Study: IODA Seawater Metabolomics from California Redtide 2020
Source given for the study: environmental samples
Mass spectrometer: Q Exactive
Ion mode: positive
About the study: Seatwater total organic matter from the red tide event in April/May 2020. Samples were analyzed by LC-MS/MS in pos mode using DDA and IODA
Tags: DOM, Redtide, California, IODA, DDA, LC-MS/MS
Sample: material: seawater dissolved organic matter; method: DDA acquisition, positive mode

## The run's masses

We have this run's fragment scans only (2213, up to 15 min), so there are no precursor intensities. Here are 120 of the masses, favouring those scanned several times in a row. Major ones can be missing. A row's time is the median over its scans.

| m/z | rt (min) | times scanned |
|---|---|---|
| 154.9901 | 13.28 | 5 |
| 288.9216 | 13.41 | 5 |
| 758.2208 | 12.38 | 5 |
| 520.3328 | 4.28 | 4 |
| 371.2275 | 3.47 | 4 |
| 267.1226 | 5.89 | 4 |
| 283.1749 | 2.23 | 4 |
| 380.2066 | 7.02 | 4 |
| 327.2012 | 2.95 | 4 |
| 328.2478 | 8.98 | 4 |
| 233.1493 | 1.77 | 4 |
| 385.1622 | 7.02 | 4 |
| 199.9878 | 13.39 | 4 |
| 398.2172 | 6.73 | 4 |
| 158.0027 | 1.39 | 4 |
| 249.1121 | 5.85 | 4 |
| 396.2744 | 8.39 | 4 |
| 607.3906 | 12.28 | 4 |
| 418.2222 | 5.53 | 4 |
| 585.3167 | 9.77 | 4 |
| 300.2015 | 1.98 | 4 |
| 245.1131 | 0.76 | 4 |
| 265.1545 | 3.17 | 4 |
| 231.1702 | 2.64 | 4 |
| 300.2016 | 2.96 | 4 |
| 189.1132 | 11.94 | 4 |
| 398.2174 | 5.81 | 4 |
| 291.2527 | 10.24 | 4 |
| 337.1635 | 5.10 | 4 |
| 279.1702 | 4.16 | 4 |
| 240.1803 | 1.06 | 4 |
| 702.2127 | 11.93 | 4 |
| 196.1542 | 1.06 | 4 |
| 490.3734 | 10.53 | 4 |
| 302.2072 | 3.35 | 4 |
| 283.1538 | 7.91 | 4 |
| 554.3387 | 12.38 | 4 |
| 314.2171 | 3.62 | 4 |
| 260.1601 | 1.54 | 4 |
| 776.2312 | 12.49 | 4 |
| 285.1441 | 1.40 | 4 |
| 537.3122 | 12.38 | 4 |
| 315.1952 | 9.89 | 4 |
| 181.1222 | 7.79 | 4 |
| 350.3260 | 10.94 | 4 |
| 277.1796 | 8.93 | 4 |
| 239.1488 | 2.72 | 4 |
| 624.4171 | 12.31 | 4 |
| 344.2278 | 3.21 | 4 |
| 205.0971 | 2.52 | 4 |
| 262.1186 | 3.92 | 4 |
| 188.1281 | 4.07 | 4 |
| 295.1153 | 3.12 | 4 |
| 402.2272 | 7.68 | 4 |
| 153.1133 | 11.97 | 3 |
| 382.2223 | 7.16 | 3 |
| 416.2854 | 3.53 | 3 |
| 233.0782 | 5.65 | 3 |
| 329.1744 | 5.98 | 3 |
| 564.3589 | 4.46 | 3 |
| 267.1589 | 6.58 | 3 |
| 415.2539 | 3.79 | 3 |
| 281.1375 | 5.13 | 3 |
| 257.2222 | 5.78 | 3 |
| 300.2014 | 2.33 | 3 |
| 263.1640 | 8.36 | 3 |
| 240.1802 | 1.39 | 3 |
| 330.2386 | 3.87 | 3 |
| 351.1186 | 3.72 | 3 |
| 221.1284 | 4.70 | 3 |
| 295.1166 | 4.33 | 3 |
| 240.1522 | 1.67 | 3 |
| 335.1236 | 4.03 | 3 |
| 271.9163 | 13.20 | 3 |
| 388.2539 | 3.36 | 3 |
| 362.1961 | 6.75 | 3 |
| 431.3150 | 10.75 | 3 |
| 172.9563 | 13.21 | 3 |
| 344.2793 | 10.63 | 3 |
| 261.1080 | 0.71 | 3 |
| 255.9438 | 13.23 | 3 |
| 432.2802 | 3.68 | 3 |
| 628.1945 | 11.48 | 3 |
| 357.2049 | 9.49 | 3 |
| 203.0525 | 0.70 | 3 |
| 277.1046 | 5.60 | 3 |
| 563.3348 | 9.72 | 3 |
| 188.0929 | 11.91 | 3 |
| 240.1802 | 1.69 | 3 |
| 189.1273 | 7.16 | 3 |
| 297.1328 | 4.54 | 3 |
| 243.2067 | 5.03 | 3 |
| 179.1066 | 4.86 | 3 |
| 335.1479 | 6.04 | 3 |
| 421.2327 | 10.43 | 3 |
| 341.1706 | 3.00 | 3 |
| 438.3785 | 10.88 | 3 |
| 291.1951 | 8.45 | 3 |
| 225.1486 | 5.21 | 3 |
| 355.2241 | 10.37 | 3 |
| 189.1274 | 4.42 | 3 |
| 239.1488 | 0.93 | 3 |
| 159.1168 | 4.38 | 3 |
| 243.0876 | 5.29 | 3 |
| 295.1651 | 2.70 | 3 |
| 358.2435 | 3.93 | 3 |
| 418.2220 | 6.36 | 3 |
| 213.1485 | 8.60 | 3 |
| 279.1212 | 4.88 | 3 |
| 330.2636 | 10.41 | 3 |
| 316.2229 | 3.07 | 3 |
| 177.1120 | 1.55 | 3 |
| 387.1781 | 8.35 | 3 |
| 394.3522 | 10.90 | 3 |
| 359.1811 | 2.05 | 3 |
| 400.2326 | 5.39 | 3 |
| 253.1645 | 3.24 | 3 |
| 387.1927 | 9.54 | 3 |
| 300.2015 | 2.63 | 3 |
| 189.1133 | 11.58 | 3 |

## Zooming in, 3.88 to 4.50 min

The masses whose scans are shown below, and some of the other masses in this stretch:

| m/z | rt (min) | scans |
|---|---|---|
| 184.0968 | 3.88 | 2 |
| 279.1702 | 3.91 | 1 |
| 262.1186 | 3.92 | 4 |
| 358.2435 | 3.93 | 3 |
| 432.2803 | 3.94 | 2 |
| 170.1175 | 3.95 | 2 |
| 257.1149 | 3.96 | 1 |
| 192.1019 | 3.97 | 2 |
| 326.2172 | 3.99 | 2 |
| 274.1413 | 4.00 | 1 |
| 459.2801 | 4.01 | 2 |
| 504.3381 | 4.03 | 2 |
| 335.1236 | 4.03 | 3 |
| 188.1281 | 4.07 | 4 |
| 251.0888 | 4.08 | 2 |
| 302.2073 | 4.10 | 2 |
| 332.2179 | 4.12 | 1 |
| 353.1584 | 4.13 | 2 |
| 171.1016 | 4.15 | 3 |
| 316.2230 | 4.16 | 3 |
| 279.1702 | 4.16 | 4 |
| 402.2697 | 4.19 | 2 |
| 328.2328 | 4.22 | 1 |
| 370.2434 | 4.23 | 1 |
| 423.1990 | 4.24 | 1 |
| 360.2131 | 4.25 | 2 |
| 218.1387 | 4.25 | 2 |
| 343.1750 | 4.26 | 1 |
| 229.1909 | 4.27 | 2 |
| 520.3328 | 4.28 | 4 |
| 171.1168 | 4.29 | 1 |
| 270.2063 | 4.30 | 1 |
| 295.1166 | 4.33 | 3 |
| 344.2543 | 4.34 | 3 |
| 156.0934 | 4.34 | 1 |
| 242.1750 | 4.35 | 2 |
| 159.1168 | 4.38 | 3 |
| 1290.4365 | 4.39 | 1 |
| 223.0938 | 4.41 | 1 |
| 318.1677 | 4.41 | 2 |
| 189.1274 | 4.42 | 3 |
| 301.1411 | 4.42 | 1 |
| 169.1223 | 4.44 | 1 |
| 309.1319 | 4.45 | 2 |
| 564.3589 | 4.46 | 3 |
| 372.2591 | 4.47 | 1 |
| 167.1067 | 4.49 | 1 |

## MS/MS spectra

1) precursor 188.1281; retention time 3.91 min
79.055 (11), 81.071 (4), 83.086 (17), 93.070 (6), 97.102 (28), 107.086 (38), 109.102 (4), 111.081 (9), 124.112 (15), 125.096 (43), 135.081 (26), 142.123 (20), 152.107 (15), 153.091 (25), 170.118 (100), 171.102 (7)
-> [M+H]+ of C9H17NO3; best candidate, uncertain: 9-amino-9-oxononanoic acid, NC(=O)CCCCCCCC(=O)O.
Annotated peaks:
- 79.055 C6H7+
- 83.086 C6H11+
- 93.070 C7H9+
- 97.102 C7H13+ (loss of C2H5NO3)
- 107.086 C8H11+
- 109.102 C8H13+ (loss of CH5NO3)
- 111.081 C7H11O+ (loss of C2H7NO2)
- 124.112 C8H14N+ (loss of CH2O2 + H2O)
- 125.096 C8H13O+ (loss of CH5NO2)
- 135.081 C9H11O+ (loss of 2 H2O + NH3)
- 142.123 C8H16NO+ (loss of CH2O2)
- 152.107 C9H14NO+ (loss of 2 H2O)
- 153.091 C9H13O2+ (loss of H2O + NH3)
- 170.118 C9H16NO2+ (loss of H2O)
- 171.102 C9H15O3+ (loss of NH3)
Candidates for C9H17NO3 [M+H]+, with the chance of each:
- 9-amino-9-oxononanoic acid, NC(=O)CCCCCCCC(=O)O, p=53%
- 8-amino-7-oxononanoic acid, CC(N)C(=O)CCCCCC(=O)O, p=7%
- 8-amino-2-methyl-8-oxooctanoic acid, CC(CCCCCC(N)=O)C(=O)O, p=5%
- none of these, p=35%

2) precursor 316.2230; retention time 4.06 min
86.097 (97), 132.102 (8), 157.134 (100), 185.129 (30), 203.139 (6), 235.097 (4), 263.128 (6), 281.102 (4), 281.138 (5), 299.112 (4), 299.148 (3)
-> C15H30N3O4+; most likely C15H29N3O4 as [M+H]+. No structure assigned.
Annotated peaks:
- 86.097 C5H12N+
- 132.102 C6H14NO2+
- 157.134 C8H17N2O+
- 185.129 C9H17N2O2+
- 203.139 C9H19N2O3+
Candidates for C15H29N3O4 [M+H]+, with the chance of each:
- Ala-Ile-Ile, CCC(C)C(NC(=O)C(NC(=O)C(C)N)C(C)CC)C(=O)O, p=8%
- Ala-Ile-Leu, CCC(C)C(NC(=O)C(C)N)C(=O)NC(CC(C)C)C(=O)O, p=6%
- Ala-Leu-Ile, CCC(C)C(NC(=O)C(CC(C)C)NC(=O)C(C)N)C(=O)O, p=5%
- Ala-Leu-Leu, CC(C)CC(NC(=O)C(CC(C)C)NC(=O)C(C)N)C(=O)O, p=3%
- none of these, p=78%

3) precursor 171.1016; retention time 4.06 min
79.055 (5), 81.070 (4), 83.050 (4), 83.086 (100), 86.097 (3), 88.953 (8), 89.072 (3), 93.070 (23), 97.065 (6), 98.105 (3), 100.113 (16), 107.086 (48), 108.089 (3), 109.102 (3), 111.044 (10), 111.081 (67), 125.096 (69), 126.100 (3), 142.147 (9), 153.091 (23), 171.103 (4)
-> C9H15O3+; most likely C9H14O3 as [M+H]+. No structure assigned. Class: Lactones.
Annotated peaks:
- 79.055 C6H7+ (loss of C3H8O3)
- 83.086 C6H11+ (loss of C3H4O3)
- 93.070 C7H9+ (loss of C2H6O3)
- 97.065 C6H9O+ (loss of C3H6O2)
- 107.086 C8H11+ (loss of CH2O2 + H2O)
- 111.044 C6H7O2+ (loss of C3H8O)
- 111.081 C7H11O+ (loss of C2H4O2)
- 125.096 C8H13O+ (loss of CH2O2)
- 153.091 C9H13O2+ (loss of H2O)
- 171.103 C9H15O3+ (precursor)

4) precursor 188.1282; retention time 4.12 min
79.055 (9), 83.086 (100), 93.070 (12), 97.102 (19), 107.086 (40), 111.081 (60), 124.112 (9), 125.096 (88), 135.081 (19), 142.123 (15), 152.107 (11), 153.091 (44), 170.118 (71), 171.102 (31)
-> Composition C9H18NO3+; not identified further.
Annotated peaks:
- 79.055 C6H7+
- 83.086 C6H11+
- 93.070 C7H9+
- 97.102 C7H13+ (loss of C2H5NO3)
- 107.086 C8H11+
- 111.081 C7H11O+ (loss of C2H7NO2)
- 125.096 C8H13O+ (loss of CH5NO2)
- 135.081 C9H11O+ (loss of 2 H2O + NH3)
- 152.107 C9H14NO+ (loss of 2 H2O)
- 153.091 C9H13O2+ (loss of H2O + NH3)
- 170.118 C9H16NO2+ (loss of H2O)
- 171.102 C9H15O3+ (loss of NH3)

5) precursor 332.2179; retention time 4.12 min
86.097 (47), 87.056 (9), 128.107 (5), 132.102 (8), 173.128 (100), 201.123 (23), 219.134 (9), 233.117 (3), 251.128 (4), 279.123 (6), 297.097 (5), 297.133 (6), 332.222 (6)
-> C15H30N3O5+; most likely C15H29N3O5 as [M+H]+. No structure assigned.
Annotated peaks:
- 86.097 C5H12N+
- 87.056 C3H7N2O+
- 128.107 C7H14NO+
- 132.102 C6H14NO2+
- 173.128 C8H17N2O2+
- 201.123 C9H17N2O3+
- 219.134 C9H19N2O4+
- 332.222 C15H30N3O5+ (precursor)
Candidates for C15H29N3O5 [M+H]+, with the chance of each:
- Ser-Ile-Ile, CCC(C)C(NC(=O)C(NC(=O)C(N)CO)C(C)CC)C(=O)O, p=16%
- Ser-Ile-Leu, CCC(C)C(NC(=O)C(N)CO)C(=O)NC(CC(C)C)C(=O)O, p=10%
- Ser-Leu-Leu, CC(C)CC(NC(=O)C(CC(C)C)NC(=O)C(N)CO)C(=O)O, p=4%
- Ser-Leu-Ile, CCC(C)C(NC(=O)C(CC(C)C)NC(=O)C(N)CO)C(=O)O, p=4%
- none of these, p=66%

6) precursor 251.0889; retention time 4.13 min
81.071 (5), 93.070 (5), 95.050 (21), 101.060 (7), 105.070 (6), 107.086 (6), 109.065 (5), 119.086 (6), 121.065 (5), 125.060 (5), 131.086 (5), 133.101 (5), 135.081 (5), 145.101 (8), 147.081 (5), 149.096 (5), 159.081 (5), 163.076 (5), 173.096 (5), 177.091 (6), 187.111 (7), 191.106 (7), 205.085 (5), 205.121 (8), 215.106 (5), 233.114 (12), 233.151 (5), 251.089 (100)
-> Composition C11H16NaO5+; not identified further. This ion alone may not settle the call.
Annotated peaks:
- 81.071 C6H9+
- 93.070 C7H9+
- 95.050 C6H7O+
- 101.060 C5H9O2+
- 105.070 C8H9+
- 107.086 C8H11+
- 109.065 C7H9O+
- 119.086 C9H11+
- 121.065 C8H9O+
- 125.060 C7H9O2+
- 131.086 C10H11+
- 135.081 C9H11O+
- 147.081 C10H11O+
- 149.096 C10H13O+
- 159.081 C11H11O+
- 163.076 C10H11O2+
- 177.091 C11H13O2+
- 251.089 C11H16NaO5+ (precursor)

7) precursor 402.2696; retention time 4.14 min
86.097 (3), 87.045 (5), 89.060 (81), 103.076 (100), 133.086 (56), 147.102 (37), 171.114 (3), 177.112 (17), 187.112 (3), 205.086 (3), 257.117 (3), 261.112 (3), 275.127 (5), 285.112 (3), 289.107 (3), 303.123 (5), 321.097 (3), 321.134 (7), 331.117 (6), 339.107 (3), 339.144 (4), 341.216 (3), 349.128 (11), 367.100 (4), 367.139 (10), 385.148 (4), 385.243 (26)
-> [M+NH4]+ of C17H36O9; a weak lead is COCCOCCOCCOCCOCCOCCOCCOCCO or something close to it.
Annotated peaks:
- 87.045 C4H7O2+
- 89.060 C4H9O2+
- 103.076 C5H11O2+
- 147.102 C7H15O3+
- 177.112 C8H17O4+
- 385.243 C17H37O9+ (loss of NH3)
Candidates for C17H36O9 [M+NH4]+, with the chance of each:
- COCCOCCOCCOCCOCCOCCOCCOCCO, p=35%
- none of these, p=65%

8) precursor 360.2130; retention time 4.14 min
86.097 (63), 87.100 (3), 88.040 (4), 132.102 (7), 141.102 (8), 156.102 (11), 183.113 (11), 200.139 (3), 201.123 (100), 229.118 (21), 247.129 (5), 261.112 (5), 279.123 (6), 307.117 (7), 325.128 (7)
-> C16H30N3O6+; most likely C16H29N3O6 as [M+H]+. No structure assigned.
Annotated peaks:
- 86.097 C5H12N+
- 88.040 C3H6NO2+
- 132.102 C6H14NO2+
- 141.102 C7H13N2O+
- 156.102 C8H14NO2+
- 183.113 C9H15N2O2+
- 201.123 C9H17N2O3+
- 229.118 C10H17N2O4+
- 247.129 C10H19N2O5+
Candidates for C16H29N3O6 [M+H]+, with the chance of each:
- Asp-Ile-Ile, CCC(C)C(NC(=O)C(NC(=O)C(N)CC(=O)O)C(C)CC)C(=O)O, p=11%
- Asp-Leu-Ile, CCC(C)C(NC(=O)C(CC(C)C)NC(=O)C(N)CC(=O)O)C(=O)O, p=8%
- Asp-Leu-Leu, CC(C)CC(NC(=O)C(CC(C)C)NC(=O)C(N)CC(=O)O)C(=O)O, p=7%
- Asp-Ile-Leu, CCC(C)C(NC(=O)C(N)CC(=O)O)C(=O)NC(CC(C)C)C(=O)O, p=7%
- none of these, p=67%

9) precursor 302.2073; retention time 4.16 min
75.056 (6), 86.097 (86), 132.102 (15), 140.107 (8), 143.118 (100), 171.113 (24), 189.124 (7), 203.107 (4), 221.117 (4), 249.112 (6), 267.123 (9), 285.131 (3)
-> C14H28N3O4+; most likely C14H27N3O4 as [M+H]+. No structure assigned.
Annotated peaks:
- 75.056 C2H7N2O+
- 86.097 C5H12N+
- 132.102 C6H14NO2+
- 140.107 C8H14NO+
- 143.118 C7H15N2O+
- 171.113 C8H15N2O2+
- 189.124 C8H17N2O3+
Candidates for C14H27N3O4 [M+H]+, with the chance of each:
- Gly-Ile-Ile, CCC(C)C(NC(=O)C(NC(=O)CN)C(C)CC)C(=O)O, p=17%
- Gly-Leu-Ile, CCC(C)C(NC(=O)C(CC(C)C)NC(=O)CN)C(=O)O, p=5%
- Gly-Ile-Leu, CCC(C)C(NC(=O)CN)C(=O)NC(CC(C)C)C(=O)O, p=4%
- none of these, p=74%

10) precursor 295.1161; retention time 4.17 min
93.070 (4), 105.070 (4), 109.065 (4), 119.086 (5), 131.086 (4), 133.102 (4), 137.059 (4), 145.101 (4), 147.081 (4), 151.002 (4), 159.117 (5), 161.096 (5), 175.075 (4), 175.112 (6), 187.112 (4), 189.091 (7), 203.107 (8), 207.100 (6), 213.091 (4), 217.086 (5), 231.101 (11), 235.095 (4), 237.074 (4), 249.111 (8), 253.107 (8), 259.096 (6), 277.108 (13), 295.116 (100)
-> Precursor loses 2 H2O to 259.096, C2H2O to 253.107, CH2O2 to 249.111, CH2O2 + H2O to 231.101. Low-mass fragments fit 131.086 C10H11+, 119.086 C9H11+, 109.065 C7H9O+, 105.070 C8H9+, 93.070 C7H9+.

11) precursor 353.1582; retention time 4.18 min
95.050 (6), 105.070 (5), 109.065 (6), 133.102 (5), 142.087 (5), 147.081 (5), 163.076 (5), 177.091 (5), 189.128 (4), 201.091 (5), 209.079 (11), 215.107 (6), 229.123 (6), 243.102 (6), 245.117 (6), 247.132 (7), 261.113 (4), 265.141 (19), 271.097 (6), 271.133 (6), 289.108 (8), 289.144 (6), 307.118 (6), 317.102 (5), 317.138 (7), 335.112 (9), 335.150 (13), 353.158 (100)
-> Precursor loses 2 H2O to 317.138, C2H6O to 307.118. Low-mass fragments fit 142.087 C7H12NO2+, 109.065 C7H9O+, 105.070 C8H9+, 95.050 C6H7O+.

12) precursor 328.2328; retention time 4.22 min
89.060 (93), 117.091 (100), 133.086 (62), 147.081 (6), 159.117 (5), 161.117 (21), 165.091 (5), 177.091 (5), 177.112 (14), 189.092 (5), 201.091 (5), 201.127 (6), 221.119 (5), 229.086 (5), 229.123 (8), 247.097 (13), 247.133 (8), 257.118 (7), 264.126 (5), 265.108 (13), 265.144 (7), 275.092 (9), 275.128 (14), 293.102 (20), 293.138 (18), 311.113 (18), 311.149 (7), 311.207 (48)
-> [M+NH4]+ of C14H30O7; best candidate, uncertain: CCOCCOCCOCCOCCOCCOCCO.
Annotated peaks:
- 89.060 C4H9O2+
- 117.091 C6H13O2+
- 147.081 C10H11O+
- 159.117 C12H15+
- 161.117 C8H17O3+
- 165.091 C10H13O2+
- 177.091 C11H13O2+
- 177.112 C8H17O4+
- 311.207 C14H31O7+ (loss of NH3)
Candidates for C14H30O7 [M+NH4]+, with the chance of each:
- CCOCCOCCOCCOCCOCCOCCO, p=69%
- none of these, p=31%

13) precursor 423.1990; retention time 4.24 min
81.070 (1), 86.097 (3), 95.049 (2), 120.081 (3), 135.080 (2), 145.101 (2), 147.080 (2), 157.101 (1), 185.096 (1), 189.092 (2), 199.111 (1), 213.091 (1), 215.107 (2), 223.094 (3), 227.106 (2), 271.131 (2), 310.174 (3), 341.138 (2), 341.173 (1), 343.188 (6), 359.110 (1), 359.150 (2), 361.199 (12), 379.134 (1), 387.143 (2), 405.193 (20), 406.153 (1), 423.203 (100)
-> Comes out with scan 7, and together they fit one molecule, C17H36O9, as [M+NH4]+ there and [M+K]+ here. Going by this scan only: Low-mass fragments fit 135.080 C9H11O+, 120.081 C8H10N+, 95.049 C6H7O+, 86.097 C5H12N+, 81.070 C6H9+. Possible markers: 86.097 (leucine or isoleucine immonium).

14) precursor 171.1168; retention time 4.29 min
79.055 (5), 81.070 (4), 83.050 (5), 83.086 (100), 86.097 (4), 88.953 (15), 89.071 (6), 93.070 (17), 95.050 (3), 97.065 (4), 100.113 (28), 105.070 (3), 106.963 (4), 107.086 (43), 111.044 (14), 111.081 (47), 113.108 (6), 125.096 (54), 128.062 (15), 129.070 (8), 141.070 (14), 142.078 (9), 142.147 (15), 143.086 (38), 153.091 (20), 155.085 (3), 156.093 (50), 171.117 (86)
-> Ion formula probably C13H15+.
Annotated peaks:
- 79.055 C6H7+ (loss of C7H8)
- 81.070 C6H9+ (loss of C7H6)
- 83.086 C6H11+ (loss of C7H4)
- 93.070 C7H9+ (loss of C6H6)
- 107.086 C8H11+ (loss of C5H4)
- 128.062 C10H8+•
- 129.070 C10H9+ (loss of C3H6)
- 141.070 C11H9+ (loss of C2H6)
- 143.086 C11H11+ (loss of C2H4)
- 156.093 C12H12+•
- 171.117 C13H15+ (precursor)

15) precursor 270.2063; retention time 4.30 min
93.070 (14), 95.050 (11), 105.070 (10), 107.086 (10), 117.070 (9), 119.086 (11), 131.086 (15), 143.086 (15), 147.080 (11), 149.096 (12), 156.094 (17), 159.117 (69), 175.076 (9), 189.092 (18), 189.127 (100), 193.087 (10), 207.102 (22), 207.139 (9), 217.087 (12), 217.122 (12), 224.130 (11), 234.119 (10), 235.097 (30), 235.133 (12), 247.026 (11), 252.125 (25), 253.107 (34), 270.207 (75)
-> Ion formula probably C15H28NO3+.
Annotated peaks:
- 93.070 C7H9+
- 95.050 C6H7O+
- 105.070 C8H9+
- 107.086 C8H11+
- 117.070 C9H9+
- 119.086 C9H11+
- 131.086 C10H11+
- 143.086 C11H11+
- 147.080 C10H11O+
- 156.094 C12H12+•
- 159.117 C12H15+
- 189.127 C13H17O+
- 207.139 C13H19O2+
- 270.207 C15H28NO3+ (precursor)

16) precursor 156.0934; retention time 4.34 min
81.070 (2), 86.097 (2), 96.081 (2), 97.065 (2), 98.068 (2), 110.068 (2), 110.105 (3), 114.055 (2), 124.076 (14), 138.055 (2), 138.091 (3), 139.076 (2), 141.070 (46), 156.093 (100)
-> Low-mass fragments fit 141.070 C11H9+.

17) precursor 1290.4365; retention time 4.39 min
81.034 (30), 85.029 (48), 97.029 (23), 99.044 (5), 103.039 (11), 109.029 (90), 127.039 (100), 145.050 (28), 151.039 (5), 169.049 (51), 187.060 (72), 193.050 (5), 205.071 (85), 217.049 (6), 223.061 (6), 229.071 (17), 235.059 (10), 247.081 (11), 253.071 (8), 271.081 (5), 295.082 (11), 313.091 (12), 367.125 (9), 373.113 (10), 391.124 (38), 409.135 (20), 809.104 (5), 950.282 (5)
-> Low-mass fragments fit 127.039 C6H7O3+, 109.029 C6H5O2+, 103.039 C4H7O3+, 99.044 C5H7O2+, 97.029 C5H5O2+, 85.029 C4H5O2+, 81.034 C5H5O+.

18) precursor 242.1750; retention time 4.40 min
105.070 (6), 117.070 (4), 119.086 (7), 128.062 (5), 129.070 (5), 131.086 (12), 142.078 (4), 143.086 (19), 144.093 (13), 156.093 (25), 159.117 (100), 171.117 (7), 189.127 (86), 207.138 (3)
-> C13H24NO3+; most likely C13H20O3 as [M+NH4]+. No structure assigned.
Annotated peaks:
- 105.070 C8H9+
- 119.086 C9H11+
- 129.070 C10H9+
- 131.086 C10H11+
- 143.086 C11H11+
- 144.093 C11H12+•
- 156.093 C12H12+•
- 159.117 C12H15+
- 171.117 C13H15+
- 189.127 C13H17O+ (loss of 2 H2O + NH3)
Candidates for C13H20O3 [M+NH4]+, with the chance of each:
- 2-[3,5-bis(2-hydroxyethyl)-4-methylphenyl]ethanol, Cc1c(CCO)cc(CCO)cc1CCO, p=23%
- none of these, p=77%

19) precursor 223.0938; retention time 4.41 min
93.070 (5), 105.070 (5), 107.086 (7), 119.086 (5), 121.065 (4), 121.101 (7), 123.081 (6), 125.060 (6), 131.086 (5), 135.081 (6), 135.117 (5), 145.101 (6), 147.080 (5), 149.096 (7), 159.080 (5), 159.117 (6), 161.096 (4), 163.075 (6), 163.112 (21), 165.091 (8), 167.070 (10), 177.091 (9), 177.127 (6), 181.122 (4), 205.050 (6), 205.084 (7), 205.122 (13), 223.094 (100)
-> C10H16NaO4+; most likely C10H16O4 as [M+Na]+. No structure assigned.
Annotated peaks:
- 93.070 C7H9+
- 105.070 C8H9+
- 107.086 C8H11+
- 119.086 C9H11+
- 121.065 C8H9O+
- 123.081 C8H11O+
- 125.060 C7H9O2+ (loss of C3H7NaO2)
- 131.086 C10H11+
- 135.081 C9H11O+
- 147.080 C10H11O+
- 149.096 C10H13O+
- 163.075 C10H11O2+
- 165.091 C10H13O2+
- 167.070 C9H11O3+
- 205.084 C10H14NaO3+ (loss of H2O)
- 223.094 C10H16NaO4+ (precursor)

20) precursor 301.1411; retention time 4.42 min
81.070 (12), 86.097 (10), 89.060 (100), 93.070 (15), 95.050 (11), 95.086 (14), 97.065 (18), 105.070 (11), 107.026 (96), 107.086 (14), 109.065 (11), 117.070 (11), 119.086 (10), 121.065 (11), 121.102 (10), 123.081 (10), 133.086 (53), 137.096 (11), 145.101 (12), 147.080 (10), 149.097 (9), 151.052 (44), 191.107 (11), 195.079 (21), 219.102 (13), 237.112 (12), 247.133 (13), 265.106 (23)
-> Ion formula probably C16H22NaO4+.
Annotated peaks:
- 81.070 C6H9+
- 93.070 C7H9+
- 95.050 C6H7O+
- 95.086 C7H11+
- 97.065 C6H9O+
- 105.070 C8H9+
- 107.086 C8H11+
- 109.065 C7H9O+
- 117.070 C9H9+
- 119.086 C9H11+
- 121.065 C8H9O+
- 123.081 C8H11O+
- 137.096 C9H13O+
- 147.080 C10H11O+
- 149.097 C10H13O+
- 191.107 C12H15O2+
- 195.079 C12H12NaO+
- 219.102 C13H15O3+ (loss of C3H7NaO)
- 237.112 C13H17O4+ (loss of C3H5Na)
- 247.133 C15H19O3+ (loss of CH3NaO)

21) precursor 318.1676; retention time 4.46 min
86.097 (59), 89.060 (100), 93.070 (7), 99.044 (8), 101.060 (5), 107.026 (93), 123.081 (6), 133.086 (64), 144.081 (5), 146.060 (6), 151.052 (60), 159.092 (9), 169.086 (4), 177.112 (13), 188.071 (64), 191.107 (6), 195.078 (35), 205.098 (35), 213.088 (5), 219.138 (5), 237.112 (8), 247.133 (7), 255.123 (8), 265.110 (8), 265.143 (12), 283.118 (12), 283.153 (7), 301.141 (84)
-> Ion formula probably C12H29ClNO6+.
Annotated peaks:
- 89.060 C4H9O2+
- 93.070 C7H9+
- 99.044 C5H7O2+
- 101.060 C5H9O2+
- 107.026 C4H8ClO+
- 123.081 C8H11O+
- 151.052 C6H12ClO2+
- 169.086 C9H13O3+
- 213.088 C8H18ClO4+

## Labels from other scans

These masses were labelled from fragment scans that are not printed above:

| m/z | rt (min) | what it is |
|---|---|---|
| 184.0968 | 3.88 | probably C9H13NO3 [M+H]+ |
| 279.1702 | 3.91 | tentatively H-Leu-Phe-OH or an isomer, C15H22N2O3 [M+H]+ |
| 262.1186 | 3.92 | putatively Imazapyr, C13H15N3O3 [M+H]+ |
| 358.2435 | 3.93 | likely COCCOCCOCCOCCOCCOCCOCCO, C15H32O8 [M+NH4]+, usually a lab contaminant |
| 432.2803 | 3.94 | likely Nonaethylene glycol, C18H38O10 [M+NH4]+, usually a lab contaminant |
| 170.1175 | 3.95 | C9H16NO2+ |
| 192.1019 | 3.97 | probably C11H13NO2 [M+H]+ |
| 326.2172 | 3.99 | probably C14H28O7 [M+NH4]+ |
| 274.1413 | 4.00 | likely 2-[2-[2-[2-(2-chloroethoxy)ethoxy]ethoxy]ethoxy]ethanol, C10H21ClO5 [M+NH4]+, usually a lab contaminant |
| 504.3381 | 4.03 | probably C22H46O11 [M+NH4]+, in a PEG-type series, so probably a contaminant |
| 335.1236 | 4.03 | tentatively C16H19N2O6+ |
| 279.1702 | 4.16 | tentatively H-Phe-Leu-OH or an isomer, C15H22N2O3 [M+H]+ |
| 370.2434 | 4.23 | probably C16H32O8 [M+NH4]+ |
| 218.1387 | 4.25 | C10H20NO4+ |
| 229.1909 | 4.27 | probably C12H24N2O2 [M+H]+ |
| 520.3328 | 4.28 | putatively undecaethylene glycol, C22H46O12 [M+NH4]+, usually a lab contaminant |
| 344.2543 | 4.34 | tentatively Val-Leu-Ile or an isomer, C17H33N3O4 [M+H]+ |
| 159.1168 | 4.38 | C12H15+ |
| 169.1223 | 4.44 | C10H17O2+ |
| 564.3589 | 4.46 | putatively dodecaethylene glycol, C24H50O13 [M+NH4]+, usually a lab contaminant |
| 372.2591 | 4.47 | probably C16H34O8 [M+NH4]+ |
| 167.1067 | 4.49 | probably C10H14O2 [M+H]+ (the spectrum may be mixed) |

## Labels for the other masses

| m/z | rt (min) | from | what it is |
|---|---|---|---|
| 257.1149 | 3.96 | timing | probably [M+H]+ of the molecule that gives 274.1413 (C10H21ClO5), usually a lab contaminant |
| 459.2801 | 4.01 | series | likely a PEG-type polymer or detergent, in a series 44.026 Da apart in neutral mass |
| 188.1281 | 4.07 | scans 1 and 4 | tentatively 9-amino-9-oxononanoic acid, C9H17NO3 [M+H]+ |
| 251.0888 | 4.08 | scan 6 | probably C11H16NaO5+ |
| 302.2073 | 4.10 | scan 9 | probably C14H27N3O4 [M+H]+ |
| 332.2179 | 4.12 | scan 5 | probably C15H29N3O5 [M+H]+ |
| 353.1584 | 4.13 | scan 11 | not assigned |
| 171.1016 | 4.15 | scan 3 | probably C9H14O3 [M+H]+ |
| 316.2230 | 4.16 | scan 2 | probably C15H29N3O4 [M+H]+ |
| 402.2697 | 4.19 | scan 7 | tentatively COCCOCCOCCOCCOCCOCCOCCOCCO or an isomer, C17H36O9 [M+NH4]+, usually a lab contaminant |
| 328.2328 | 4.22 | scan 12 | tentatively CCOCCOCCOCCOCCOCCOCCO, C14H30O7 [M+NH4]+, usually a lab contaminant |
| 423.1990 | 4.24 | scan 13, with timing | probably [M+K]+ of the molecule that gives 402.2697 (tentatively COCCOCCOCCOCCOCCOCCOCCOCCO or an isomer), usually a lab contaminant |
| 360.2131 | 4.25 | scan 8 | probably C16H29N3O6 [M+H]+ |
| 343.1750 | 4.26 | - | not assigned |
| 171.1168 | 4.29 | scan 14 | tentatively C13H15+ |
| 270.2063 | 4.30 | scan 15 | tentatively C15H28NO3+ |
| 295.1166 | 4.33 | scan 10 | not assigned |
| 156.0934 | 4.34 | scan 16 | not assigned |
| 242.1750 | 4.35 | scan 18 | probably C13H20O3 [M+NH4]+ |
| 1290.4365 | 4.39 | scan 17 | not assigned |
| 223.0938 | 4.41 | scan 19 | probably C10H16O4 [M+Na]+ |
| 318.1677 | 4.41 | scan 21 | tentatively C12H29ClNO6+, in a PEG-type series, so probably a contaminant |
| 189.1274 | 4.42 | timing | probably [M+H-2H2O]+ of the molecule that gives 242.1750 (C13H20O3) |
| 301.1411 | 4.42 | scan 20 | tentatively C16H22NaO4+ |
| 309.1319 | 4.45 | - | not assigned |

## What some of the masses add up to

- At 4.00 min, 2 masses probably come from one molecule, likely 2-[2-[2-[2-(2-chloroethoxy)ethoxy]ethoxy]ethoxy]ethanol (C10H21ClO5), usually a lab contaminant: 274.1413 [M+NH4]+ and 257.1149 [M+H]+.
- At 4.19 min, 2 masses probably come from one molecule, tentatively COCCOCCOCCOCCOCCOCCOCCOCCO or an isomer (C17H36O9), usually a lab contaminant: 402.2697 [M+NH4]+ and 423.1990 [M+K]+.
- At 4.35 min, 2 masses probably come from one molecule, C13H20O3: 242.1750 [M+NH4]+ and 189.1274 [M+H-2H2O]+.